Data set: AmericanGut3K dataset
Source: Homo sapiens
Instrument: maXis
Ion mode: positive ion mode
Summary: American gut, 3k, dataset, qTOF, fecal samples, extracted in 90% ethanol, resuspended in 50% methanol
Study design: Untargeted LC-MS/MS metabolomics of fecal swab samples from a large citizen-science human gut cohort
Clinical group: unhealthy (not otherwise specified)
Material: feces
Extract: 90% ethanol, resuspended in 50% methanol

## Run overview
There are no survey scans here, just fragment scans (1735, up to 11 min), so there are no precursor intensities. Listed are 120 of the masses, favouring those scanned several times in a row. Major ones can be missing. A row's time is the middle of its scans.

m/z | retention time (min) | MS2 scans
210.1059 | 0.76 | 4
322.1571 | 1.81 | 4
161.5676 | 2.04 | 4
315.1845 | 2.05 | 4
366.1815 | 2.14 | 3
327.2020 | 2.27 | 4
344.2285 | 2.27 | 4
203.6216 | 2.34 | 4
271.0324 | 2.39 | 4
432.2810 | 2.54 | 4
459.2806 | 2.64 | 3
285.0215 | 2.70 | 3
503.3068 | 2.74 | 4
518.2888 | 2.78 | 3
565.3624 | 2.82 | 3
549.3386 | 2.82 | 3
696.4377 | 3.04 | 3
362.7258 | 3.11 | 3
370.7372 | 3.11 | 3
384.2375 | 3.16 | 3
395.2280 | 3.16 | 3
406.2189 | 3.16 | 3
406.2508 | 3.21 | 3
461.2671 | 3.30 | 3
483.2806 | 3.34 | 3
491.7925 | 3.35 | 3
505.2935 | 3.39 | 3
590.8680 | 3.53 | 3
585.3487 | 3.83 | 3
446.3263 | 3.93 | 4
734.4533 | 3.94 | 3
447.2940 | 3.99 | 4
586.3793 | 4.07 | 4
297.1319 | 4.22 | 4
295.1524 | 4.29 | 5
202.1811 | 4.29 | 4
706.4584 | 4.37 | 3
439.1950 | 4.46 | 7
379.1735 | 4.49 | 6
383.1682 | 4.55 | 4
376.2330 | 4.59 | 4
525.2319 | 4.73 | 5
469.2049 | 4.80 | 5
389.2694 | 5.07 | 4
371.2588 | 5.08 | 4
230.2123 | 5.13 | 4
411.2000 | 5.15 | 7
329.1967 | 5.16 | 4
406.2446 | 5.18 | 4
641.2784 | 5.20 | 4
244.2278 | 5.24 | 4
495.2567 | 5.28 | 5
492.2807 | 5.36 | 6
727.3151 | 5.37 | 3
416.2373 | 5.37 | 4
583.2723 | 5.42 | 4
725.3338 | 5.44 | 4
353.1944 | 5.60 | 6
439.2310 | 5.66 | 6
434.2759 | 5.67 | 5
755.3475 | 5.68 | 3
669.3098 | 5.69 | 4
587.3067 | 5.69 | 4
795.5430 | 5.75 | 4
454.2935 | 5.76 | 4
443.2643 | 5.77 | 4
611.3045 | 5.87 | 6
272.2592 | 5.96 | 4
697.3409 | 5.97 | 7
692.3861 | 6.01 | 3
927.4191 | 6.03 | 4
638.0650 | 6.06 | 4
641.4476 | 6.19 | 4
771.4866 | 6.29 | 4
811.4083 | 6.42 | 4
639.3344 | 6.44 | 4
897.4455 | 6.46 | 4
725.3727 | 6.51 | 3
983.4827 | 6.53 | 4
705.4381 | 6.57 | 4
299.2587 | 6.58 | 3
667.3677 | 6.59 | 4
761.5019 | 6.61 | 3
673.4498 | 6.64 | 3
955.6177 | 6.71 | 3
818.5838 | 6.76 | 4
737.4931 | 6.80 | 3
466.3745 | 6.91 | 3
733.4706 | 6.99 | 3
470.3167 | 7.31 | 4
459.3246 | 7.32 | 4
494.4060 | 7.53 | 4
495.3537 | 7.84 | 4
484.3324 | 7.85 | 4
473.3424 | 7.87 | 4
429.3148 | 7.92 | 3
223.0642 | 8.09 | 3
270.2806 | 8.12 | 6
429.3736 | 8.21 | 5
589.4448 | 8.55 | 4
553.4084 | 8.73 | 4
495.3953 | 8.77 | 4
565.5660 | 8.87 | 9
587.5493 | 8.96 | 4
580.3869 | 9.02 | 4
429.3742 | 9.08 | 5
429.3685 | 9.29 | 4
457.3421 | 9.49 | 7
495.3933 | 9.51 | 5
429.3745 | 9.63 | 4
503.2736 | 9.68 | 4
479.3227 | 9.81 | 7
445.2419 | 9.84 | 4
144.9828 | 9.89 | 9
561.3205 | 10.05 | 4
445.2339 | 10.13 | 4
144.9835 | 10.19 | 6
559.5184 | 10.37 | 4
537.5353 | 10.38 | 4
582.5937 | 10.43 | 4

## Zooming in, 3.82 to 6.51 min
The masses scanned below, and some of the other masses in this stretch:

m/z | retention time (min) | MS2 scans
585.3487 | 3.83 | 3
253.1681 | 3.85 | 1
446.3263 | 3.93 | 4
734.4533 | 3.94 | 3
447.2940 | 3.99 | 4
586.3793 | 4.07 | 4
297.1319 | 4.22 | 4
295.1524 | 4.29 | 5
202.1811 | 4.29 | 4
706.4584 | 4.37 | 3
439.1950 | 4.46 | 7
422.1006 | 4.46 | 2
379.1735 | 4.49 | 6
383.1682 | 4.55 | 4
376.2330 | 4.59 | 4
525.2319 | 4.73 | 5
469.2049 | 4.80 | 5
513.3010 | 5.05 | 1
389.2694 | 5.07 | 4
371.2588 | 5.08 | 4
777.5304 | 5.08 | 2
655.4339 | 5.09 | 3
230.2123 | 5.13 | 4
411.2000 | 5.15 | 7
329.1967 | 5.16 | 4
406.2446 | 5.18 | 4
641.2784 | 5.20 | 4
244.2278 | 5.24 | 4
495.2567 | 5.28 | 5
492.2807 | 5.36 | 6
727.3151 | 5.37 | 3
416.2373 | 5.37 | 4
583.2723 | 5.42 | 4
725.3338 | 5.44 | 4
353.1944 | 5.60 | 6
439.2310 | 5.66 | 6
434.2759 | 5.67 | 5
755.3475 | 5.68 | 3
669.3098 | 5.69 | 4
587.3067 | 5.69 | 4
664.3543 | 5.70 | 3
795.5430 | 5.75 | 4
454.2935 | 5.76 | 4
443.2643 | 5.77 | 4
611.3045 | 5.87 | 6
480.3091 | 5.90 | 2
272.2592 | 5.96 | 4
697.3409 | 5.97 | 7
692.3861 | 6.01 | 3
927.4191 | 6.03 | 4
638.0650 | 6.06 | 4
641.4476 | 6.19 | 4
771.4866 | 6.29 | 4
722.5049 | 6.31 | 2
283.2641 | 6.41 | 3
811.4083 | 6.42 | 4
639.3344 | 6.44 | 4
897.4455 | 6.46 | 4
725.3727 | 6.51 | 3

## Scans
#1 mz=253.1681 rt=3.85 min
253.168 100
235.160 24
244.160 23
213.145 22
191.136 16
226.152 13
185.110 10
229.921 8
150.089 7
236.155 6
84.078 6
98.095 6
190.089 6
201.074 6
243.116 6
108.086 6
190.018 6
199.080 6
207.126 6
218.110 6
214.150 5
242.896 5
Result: Mass differences fit C2H6O to 207.126. Fragments with one fitting formula: 98.095 C6H12N+. Formula: undetermined. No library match.

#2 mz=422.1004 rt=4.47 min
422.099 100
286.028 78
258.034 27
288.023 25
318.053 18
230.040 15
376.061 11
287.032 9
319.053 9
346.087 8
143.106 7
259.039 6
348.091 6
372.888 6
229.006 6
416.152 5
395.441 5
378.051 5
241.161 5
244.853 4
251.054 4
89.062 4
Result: Ion formula probably C20H21ClNO7+. A better scan would help confirm this.

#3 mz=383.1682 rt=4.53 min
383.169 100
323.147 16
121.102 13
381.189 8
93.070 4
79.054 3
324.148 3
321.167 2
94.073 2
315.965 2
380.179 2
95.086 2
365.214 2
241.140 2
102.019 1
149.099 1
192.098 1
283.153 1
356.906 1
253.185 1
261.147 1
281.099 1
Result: Ion C17H28NaO8+, likely [M+Na]+ of C17H28O8; structure open. Confidence 0.92. Likely class: Carboxylic acids and derivatives.
Peak formulas, by exact mass:
- 383.169 = precursor
- 323.147 = C15H24NaO6+ (loss of C2H4O2)
- 321.167 = C16H26NaO5+ (loss of CH2O3)
- 281.099 = C12H18NaO6+
- 241.140 = C11H22NaO4+
- 121.102 = C9H13+
- 93.070 = C7H9+
- 79.054 = C6H7+

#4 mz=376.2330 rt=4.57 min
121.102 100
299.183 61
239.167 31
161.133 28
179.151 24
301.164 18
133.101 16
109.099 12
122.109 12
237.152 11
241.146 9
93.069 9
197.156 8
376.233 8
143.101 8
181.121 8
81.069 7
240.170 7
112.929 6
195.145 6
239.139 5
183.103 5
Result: Composition C18H34NO7+; not identified further. Confidence 0.99.
Peak formulas, by exact mass:
- 376.233 = precursor
- 301.164 = C15H25O6+ (loss of C3H9NO)
- 299.183 = C16H27O5+ (loss of C2H7NO2)
- 239.167 = C17H21N+•
- 181.121 = C11H17O2+
- 161.133 = C12H17+
- 121.102 = C9H13+
- 93.069 = C7H9+
- 81.069 = C6H9+

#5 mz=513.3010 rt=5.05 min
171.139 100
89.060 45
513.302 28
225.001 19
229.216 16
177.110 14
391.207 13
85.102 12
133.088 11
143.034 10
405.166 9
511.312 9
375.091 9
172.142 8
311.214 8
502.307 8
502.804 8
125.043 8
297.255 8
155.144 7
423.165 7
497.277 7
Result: Fragments with one fitting formula: 155.144 C10H19O+, 89.060 C4H9O2+, 85.102 C6H13+. Possible markers: 89.060 (polyethylene glycol unit). Formula: undetermined. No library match.

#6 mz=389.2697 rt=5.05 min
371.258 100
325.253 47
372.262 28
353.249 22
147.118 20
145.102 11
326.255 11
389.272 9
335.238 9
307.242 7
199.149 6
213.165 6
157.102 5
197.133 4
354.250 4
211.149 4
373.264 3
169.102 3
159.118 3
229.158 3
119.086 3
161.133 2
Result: Composition C24H37O4+; not identified further. Confidence 1.00. Likely class: Steroids and steroid derivatives. Possibly formed in the source.
Peak formulas, by exact mass:
- 389.272 = precursor
- 371.258 = C24H35O3+ (loss of H2O)
- 353.249 = C24H33O2+ (loss of 2 H2O)
- 335.238 = C24H31O+ (loss of 3 H2O)
- 325.253 = C23H33O+ (loss of CH2O2 + H2O)
- 307.242 = C23H31+
- 199.149 = C15H19+
- 197.133 = C15H17+
- 157.102 = C12H13+

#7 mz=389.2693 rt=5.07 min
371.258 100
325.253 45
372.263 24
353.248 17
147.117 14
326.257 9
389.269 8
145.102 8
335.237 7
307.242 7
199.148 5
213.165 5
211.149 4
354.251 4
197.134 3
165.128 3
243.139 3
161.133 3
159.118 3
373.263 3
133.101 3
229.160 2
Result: Composition C24H37O4+; not identified further. Confidence 1.00. Likely class: Steroids and steroid derivatives. Possibly formed in the source.
Peak formulas, by exact mass:
- 389.269 = precursor
- 371.258 = C24H35O3+ (loss of H2O)
- 353.248 = C24H33O2+ (loss of 2 H2O)
- 335.237 = C24H31O+ (loss of 3 H2O)
- 325.253 = C23H33O+ (loss of CH2O2 + H2O)
- 307.242 = C23H31+
- 199.148 = C15H19+
- 147.117 = C11H15+

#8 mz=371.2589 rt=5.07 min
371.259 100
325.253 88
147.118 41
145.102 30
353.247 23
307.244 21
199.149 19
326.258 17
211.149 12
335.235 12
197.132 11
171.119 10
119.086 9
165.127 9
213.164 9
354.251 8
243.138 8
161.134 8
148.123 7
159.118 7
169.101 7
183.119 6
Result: Composition C24H35O3+; not identified further. Confidence 1.00. Likely class: Steroids and steroid derivatives. Possibly formed in the source.
Peak formulas, by exact mass:
- 371.259 = precursor
- 353.247 = C24H33O2+ (loss of H2O)
- 335.235 = C24H31O+ (loss of 2 H2O)
- 325.253 = C23H33O+ (loss of CH2O2)
- 243.138 = C16H19O2+
- 213.164 = C16H21+
- 211.149 = C16H19+
- 199.149 = C15H19+
- 197.132 = C15H17+
- 169.101 = C13H13+
- 165.127 = C11H17O+
- 119.086 = C9H11+

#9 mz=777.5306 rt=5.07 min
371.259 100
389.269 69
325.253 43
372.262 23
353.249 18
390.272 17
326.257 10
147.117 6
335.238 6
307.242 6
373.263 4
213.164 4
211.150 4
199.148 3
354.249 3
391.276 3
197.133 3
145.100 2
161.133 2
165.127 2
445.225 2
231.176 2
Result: Composition C48H73O8+; not identified further. Confidence 1.00. Likely class: Steroids and steroid derivatives.
Peak formulas, by exact mass:
- 389.269 = C24H37O4+
- 371.259 = C24H35O3+
- 353.249 = C24H33O2+
- 335.238 = C24H31O+
- 325.253 = C23H33O+
- 307.242 = C23H31+
- 213.164 = C16H21+
- 147.117 = C11H15+

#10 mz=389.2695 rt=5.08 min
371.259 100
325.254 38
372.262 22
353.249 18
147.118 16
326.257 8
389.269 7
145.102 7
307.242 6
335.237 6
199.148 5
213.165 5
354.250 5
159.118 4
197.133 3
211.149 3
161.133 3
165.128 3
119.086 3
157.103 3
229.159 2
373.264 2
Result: Composition C24H37O4+; not identified further. Confidence 1.00. Likely class: Steroids and steroid derivatives. Possibly formed in the source.
Peak formulas, by exact mass:
- 389.269 = precursor
- 371.259 = C24H35O3+ (loss of H2O)
- 353.249 = C24H33O2+ (loss of 2 H2O)
- 335.237 = C24H31O+ (loss of 3 H2O)
- 325.254 = C23H33O+ (loss of CH2O2 + H2O)
- 307.242 = C23H31+
- 213.165 = C16H21+
- 199.148 = C15H19+
- 145.102 = C11H13+

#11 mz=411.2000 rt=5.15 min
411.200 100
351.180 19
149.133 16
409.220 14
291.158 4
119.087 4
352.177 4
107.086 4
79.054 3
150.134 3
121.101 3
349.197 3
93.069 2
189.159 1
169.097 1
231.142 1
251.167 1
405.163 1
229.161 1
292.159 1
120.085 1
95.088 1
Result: Ion C19H32NaO8+, likely [M+Na]+ of C19H32O8; structure open. Confidence 0.95. Likely class: Carboxylic acids and derivatives.
Peak formulas, by exact mass:
- 411.200 = precursor
- 351.180 = C19H27O6+
- 349.197 = C18H30NaO5+ (loss of CH2O3)
- 291.158 = C17H23O4+
- 149.133 = C11H17+
- 121.101 = C9H13+
- 107.086 = C8H11+
- 93.069 = C7H9+
- 79.054 = C6H7+

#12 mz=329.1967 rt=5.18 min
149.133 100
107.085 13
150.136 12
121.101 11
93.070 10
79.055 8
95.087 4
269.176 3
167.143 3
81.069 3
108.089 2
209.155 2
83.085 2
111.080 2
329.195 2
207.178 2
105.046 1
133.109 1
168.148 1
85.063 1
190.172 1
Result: Ion C17H29O6+, likely [M+H]+ of C17H28O6; structure open. Confidence 0.90. Likely class: Carboxylic acids and derivatives.
Peak formulas, by exact mass:
- 329.195 = precursor
- 149.133 = C11H17+
- 121.101 = C9H13+
- 107.085 = C8H11+
- 93.070 = C7H9+
- 79.055 = C6H7+

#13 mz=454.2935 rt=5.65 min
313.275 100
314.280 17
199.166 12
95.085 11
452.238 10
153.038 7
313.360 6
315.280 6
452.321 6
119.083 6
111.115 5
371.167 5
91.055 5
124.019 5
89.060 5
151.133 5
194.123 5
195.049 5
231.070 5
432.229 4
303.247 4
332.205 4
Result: LPE 16:0, C21H44NO7P, [M+H]+; lysophosphatidylethanolamine by its class-specific fragments.
Peak formulas, by exact mass:
- 95.085 = C7H11+
- 89.060 = C4H9O2+

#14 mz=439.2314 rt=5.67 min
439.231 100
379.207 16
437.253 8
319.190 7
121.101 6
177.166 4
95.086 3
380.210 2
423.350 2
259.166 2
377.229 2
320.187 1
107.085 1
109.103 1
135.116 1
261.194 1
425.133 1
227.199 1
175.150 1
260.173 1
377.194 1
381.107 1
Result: Ion C21H36NaO8+, likely [M+Na]+ of C21H36O8; structure open. Confidence 0.96. Likely class: Carboxylic acids and derivatives.
Peak formulas, by exact mass:
- 439.231 = precursor
- 379.207 = C19H32NaO6+ (loss of C2H4O2)
- 377.229 = C20H34NaO5+ (loss of CH2O3)
- 319.190 = C19H27O4+
- 259.166 = C15H24NaO2+
- 227.199 = C14H27O2+
- 135.116 = C10H15+
- 121.101 = C9H13+
- 107.085 = C8H11+
- 95.086 = C7H11+

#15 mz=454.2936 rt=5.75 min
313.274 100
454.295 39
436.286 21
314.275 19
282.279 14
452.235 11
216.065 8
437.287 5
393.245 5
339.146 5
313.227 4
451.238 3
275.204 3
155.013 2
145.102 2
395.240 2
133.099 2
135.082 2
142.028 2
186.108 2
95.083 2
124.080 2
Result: LPE 16:0, C21H44NO7P, [M+H]+; lysophosphatidylethanolamine by its class-specific fragments.
Peak formulas, by exact mass:
- 454.295 = precursor
- 313.274 = C19H37O3+
- 282.279 = C18H36NO+

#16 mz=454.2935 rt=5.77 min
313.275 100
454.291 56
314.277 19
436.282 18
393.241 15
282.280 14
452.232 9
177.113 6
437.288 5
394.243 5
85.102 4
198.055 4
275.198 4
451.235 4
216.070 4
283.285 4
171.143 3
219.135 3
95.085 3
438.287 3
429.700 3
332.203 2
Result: Fragments are those of a lysophosphatidylethanolamine. Mass fits LPE 16:0, C21H44NO7P, as [M+H]+.
Peak formulas, by exact mass:
- 454.291 = precursor
- 436.282 = C21H43NO6P+ (loss of H2O)
- 393.241 = C19H38O6P+ (loss of C2H7NO)
- 313.275 = C19H37O3+
- 282.280 = C18H36NO+

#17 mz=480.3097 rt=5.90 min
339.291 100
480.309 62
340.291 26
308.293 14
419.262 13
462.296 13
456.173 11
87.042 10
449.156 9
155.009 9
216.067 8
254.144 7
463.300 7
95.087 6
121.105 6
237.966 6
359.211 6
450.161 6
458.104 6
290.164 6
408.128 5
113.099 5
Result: [M+H]+ of LPE 18:1, C23H46NO7P (rule-based lipid annotation).
Peak formulas, by exact mass:
- 480.309 = precursor
- 462.296 = C23H45NO6P+ (loss of H2O)
- 308.293 = C20H38NO+
- 155.009 = C3H8O5P+

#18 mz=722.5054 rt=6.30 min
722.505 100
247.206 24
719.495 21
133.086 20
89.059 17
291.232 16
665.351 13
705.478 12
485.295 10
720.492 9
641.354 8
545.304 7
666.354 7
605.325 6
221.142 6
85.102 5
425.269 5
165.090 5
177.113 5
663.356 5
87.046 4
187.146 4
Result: Composition C37H72NO12+; not identified further. Confidence 0.90.
Peak formulas, by exact mass:
- 722.505 = precursor
- 705.478 = C37H69O12+ (loss of NH3)
- 485.295 = C22H45O11+
- 291.232 = C19H31O2+
- 247.206 = C17H27O+
- 221.142 = C13H19NO2+•
- 165.090 = C10H13O2+
- 89.059 = C4H9O2+
- 85.102 = C6H13+

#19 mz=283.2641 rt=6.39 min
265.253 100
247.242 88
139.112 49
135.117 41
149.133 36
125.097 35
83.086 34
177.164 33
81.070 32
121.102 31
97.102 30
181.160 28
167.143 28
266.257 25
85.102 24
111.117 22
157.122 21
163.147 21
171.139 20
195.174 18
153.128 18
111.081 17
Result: Composition C18H35O2+; not identified further. Confidence 1.00.
Peak formulas, by exact mass:
- 265.253 = C18H33O+ (loss of H2O)
- 247.242 = C18H31+ (loss of 2 H2O)
- 195.174 = C13H23O+ (loss of C5H12O)
- 171.139 = C10H19O2+
- 167.143 = C11H19O+
- 157.122 = C9H17O2+
- 153.128 = C10H17O+
- 149.133 = C11H17+
- 139.112 = C9H15O+
- 135.117 = C10H15+
- 121.102 = C9H13+
- 111.117 = C8H15+
- 111.081 = C7H11O+
- 85.102 = C6H13+
- 83.086 = C6H11+
- 81.070 = C6H9+

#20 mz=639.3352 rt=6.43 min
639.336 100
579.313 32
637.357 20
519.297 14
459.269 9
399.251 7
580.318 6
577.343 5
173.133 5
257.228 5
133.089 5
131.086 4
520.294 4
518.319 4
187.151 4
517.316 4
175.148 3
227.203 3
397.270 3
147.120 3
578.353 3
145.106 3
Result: Ion formula probably C31H52NaO12+. A better scan would help confirm this. Confidence 0.69.
Peak formulas, by exact mass:
- 639.336 = precursor
- 579.313 = C29H48NaO10+ (loss of C2H4O2)
- 519.297 = C29H43O8+
- 517.316 = C30H45O7+
- 459.269 = C25H40NaO6+
- 399.251 = C23H36NaO4+
- 397.270 = C24H38NaO3+
- 175.148 = C13H19+
- 131.086 = C10H11+

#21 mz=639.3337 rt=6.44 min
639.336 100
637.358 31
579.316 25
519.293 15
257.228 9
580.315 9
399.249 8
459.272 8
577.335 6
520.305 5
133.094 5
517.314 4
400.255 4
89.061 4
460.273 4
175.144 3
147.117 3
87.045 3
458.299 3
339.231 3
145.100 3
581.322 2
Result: Ion formula probably C31H52NaO12+. A better scan would help confirm this. Confidence 0.78.
Peak formulas, by exact mass:
- 639.336 = precursor
- 577.335 = C30H50NaO9+ (loss of CH2O3)
- 520.305 = C29H44O8+•
- 459.272 = C25H40NaO6+
- 399.249 = C23H36NaO4+
- 339.231 = C23H31O2+
- 147.117 = C11H15+
- 145.100 = C11H13+
- 89.061 = C4H9O2+

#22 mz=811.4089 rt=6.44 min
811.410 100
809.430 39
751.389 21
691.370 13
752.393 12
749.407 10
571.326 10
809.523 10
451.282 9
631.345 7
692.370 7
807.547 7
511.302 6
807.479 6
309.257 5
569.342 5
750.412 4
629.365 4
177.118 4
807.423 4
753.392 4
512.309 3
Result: Ion formula probably C39H64NaO16+. A better scan would help confirm this. Confidence 0.79.
Peak formulas, by exact mass:
- 811.410 = precursor
- 749.407 = C38H62NaO13+ (loss of CH2O3)
- 692.370 = C35H57NaO12+•
- 691.370 = C37H55O12+
- 631.345 = C33H52NaO10+
- 571.326 = C31H48NaO8+
- 569.342 = C32H50NaO7+
- 511.302 = C29H44NaO6+
- 451.282 = C27H40NaO4+
- 309.257 = C23H33+

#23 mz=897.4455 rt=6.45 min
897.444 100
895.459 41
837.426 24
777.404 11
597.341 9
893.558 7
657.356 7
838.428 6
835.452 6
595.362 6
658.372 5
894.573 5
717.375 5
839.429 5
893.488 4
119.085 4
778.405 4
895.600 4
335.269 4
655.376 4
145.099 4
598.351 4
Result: Ion formula probably C43H70NaO18+. A better scan would help confirm this.

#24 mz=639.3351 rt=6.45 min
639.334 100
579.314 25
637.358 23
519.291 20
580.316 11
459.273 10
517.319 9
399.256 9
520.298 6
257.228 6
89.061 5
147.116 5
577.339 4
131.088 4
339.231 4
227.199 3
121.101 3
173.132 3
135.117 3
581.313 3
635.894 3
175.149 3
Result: Ion formula probably C31H52NaO12+. A better scan would help confirm this. Confidence 0.78.
Peak formulas, by exact mass:
- 639.334 = precursor
- 520.298 = C27H45NaO8+•
- 519.291 = C27H44NaO8+
- 517.319 = C23H49O12+
- 459.273 = C25H40NaO6+
- 399.256 = C18H39O9+
- 227.199 = C14H27O2+
- 175.149 = C13H19+
- 173.132 = C13H17+
- 147.116 = C11H15+
- 135.117 = C10H15+
- 121.101 = C9H13+

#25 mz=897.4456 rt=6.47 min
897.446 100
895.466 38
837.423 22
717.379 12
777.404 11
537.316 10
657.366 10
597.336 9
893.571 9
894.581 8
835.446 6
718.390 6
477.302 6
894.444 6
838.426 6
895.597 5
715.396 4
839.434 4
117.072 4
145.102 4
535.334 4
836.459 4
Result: Ion formula probably C43H70NaO18+. A better scan would help confirm this. Confidence 0.69.
Peak formulas, by exact mass:
- 897.446 = precursor
- 839.434 = C41H68NaO16+ (loss of C2H2O2)
- 837.423 = C41H66NaO16+ (loss of C2H4O2)
- 835.446 = C42H68NaO15+ (loss of CH2O3)
- 718.390 = C37H59NaO12+•
- 717.379 = C37H58NaO12+
- 597.336 = C33H50NaO8+
- 537.316 = C31H46NaO6+
- 145.102 = C11H13+

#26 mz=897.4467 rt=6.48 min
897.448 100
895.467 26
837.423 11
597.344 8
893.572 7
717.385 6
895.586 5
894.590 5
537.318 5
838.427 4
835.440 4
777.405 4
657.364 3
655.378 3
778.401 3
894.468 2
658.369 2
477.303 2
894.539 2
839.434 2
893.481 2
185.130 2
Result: Ion formula probably C43H70NaO18+. A better scan would help confirm this. Confidence 0.70.
Peak formulas, by exact mass:
- 897.448 = precursor
- 839.434 = C41H68NaO16+ (loss of C2H2O2)
- 837.423 = C41H66NaO16+ (loss of C2H4O2)
- 835.440 = C42H68NaO15+ (loss of CH2O3)
- 778.401 = C37H62O17+•
- 655.378 = C36H56NaO9+
- 537.318 = C31H46NaO6+

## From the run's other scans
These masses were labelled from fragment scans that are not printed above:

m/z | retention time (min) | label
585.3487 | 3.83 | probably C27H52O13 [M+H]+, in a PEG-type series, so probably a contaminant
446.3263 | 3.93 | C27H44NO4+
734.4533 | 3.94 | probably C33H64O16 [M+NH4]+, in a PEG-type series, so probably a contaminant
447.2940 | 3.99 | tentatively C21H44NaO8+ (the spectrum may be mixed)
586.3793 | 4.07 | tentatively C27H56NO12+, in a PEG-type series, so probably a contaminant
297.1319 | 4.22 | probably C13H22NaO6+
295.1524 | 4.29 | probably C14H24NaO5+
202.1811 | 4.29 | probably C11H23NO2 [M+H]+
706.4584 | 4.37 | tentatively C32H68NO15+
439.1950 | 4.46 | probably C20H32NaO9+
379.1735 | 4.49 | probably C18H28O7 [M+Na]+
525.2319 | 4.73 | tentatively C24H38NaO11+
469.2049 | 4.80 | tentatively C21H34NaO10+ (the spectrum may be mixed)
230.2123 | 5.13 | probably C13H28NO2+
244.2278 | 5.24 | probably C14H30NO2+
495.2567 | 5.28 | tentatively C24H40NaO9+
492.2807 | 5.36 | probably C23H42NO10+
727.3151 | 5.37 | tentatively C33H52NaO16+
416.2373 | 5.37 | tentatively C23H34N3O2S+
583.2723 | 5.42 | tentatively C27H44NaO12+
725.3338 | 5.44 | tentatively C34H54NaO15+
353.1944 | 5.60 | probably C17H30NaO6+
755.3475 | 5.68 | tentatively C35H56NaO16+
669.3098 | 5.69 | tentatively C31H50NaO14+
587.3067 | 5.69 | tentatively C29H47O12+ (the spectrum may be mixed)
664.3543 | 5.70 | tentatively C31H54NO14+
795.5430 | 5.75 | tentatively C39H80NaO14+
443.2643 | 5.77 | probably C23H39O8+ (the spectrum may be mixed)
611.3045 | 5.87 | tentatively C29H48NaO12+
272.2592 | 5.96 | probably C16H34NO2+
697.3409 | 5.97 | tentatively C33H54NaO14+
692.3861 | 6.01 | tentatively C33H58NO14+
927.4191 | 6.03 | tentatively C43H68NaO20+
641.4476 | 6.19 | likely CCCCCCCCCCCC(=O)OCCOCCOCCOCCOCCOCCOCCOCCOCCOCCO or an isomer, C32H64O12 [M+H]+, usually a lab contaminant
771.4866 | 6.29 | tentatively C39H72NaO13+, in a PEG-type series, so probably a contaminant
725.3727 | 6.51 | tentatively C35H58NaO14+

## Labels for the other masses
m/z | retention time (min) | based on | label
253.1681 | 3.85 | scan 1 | unassigned
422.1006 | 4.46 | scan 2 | tentatively C20H21ClNO7+
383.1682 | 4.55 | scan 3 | probably C17H28O8 [M+Na]+
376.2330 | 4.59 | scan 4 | C18H34NO7+
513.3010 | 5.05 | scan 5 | unassigned
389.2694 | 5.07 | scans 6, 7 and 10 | C24H37O4+
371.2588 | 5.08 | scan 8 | C24H35O3+
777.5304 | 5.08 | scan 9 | C48H73O8+
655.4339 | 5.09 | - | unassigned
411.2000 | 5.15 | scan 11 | probably C19H32O8 [M+Na]+
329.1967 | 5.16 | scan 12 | probably C17H28O6 [M+H]+
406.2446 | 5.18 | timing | probably [M+NH4]+ of the molecule that gives 411.2000 (C19H32O8)
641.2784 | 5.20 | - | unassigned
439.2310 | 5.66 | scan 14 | probably C21H36O8 [M+Na]+
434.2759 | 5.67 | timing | probably [M+NH4]+ of the molecule that gives 439.2310 (C21H36O8)
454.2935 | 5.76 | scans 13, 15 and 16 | LPE 16:0, C21H44NO7P [M+H]+
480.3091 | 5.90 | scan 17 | LPE 18:1, C23H46NO7P [M+H]+
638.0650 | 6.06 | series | probably an ethoxylated polymer, one of a series 44.026 Da apart in neutral mass
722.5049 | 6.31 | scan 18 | C37H72NO12+, in a PEG-type series, so probably a contaminant
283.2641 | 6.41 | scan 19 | C18H35O2+
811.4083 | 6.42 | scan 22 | tentatively C39H64NaO16+
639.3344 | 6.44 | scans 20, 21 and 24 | tentatively C31H52NaO12+
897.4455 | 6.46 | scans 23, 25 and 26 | tentatively C43H70NaO18+

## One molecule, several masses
- At 5.15 min, 2 masses probably come from one molecule, C19H32O8: 411.2000 [M+Na]+ and 406.2446 [M+NH4]+.
- At 5.66 min, 2 masses probably come from one molecule, C21H36O8: 439.2310 [M+Na]+ and 434.2759 [M+NH4]+.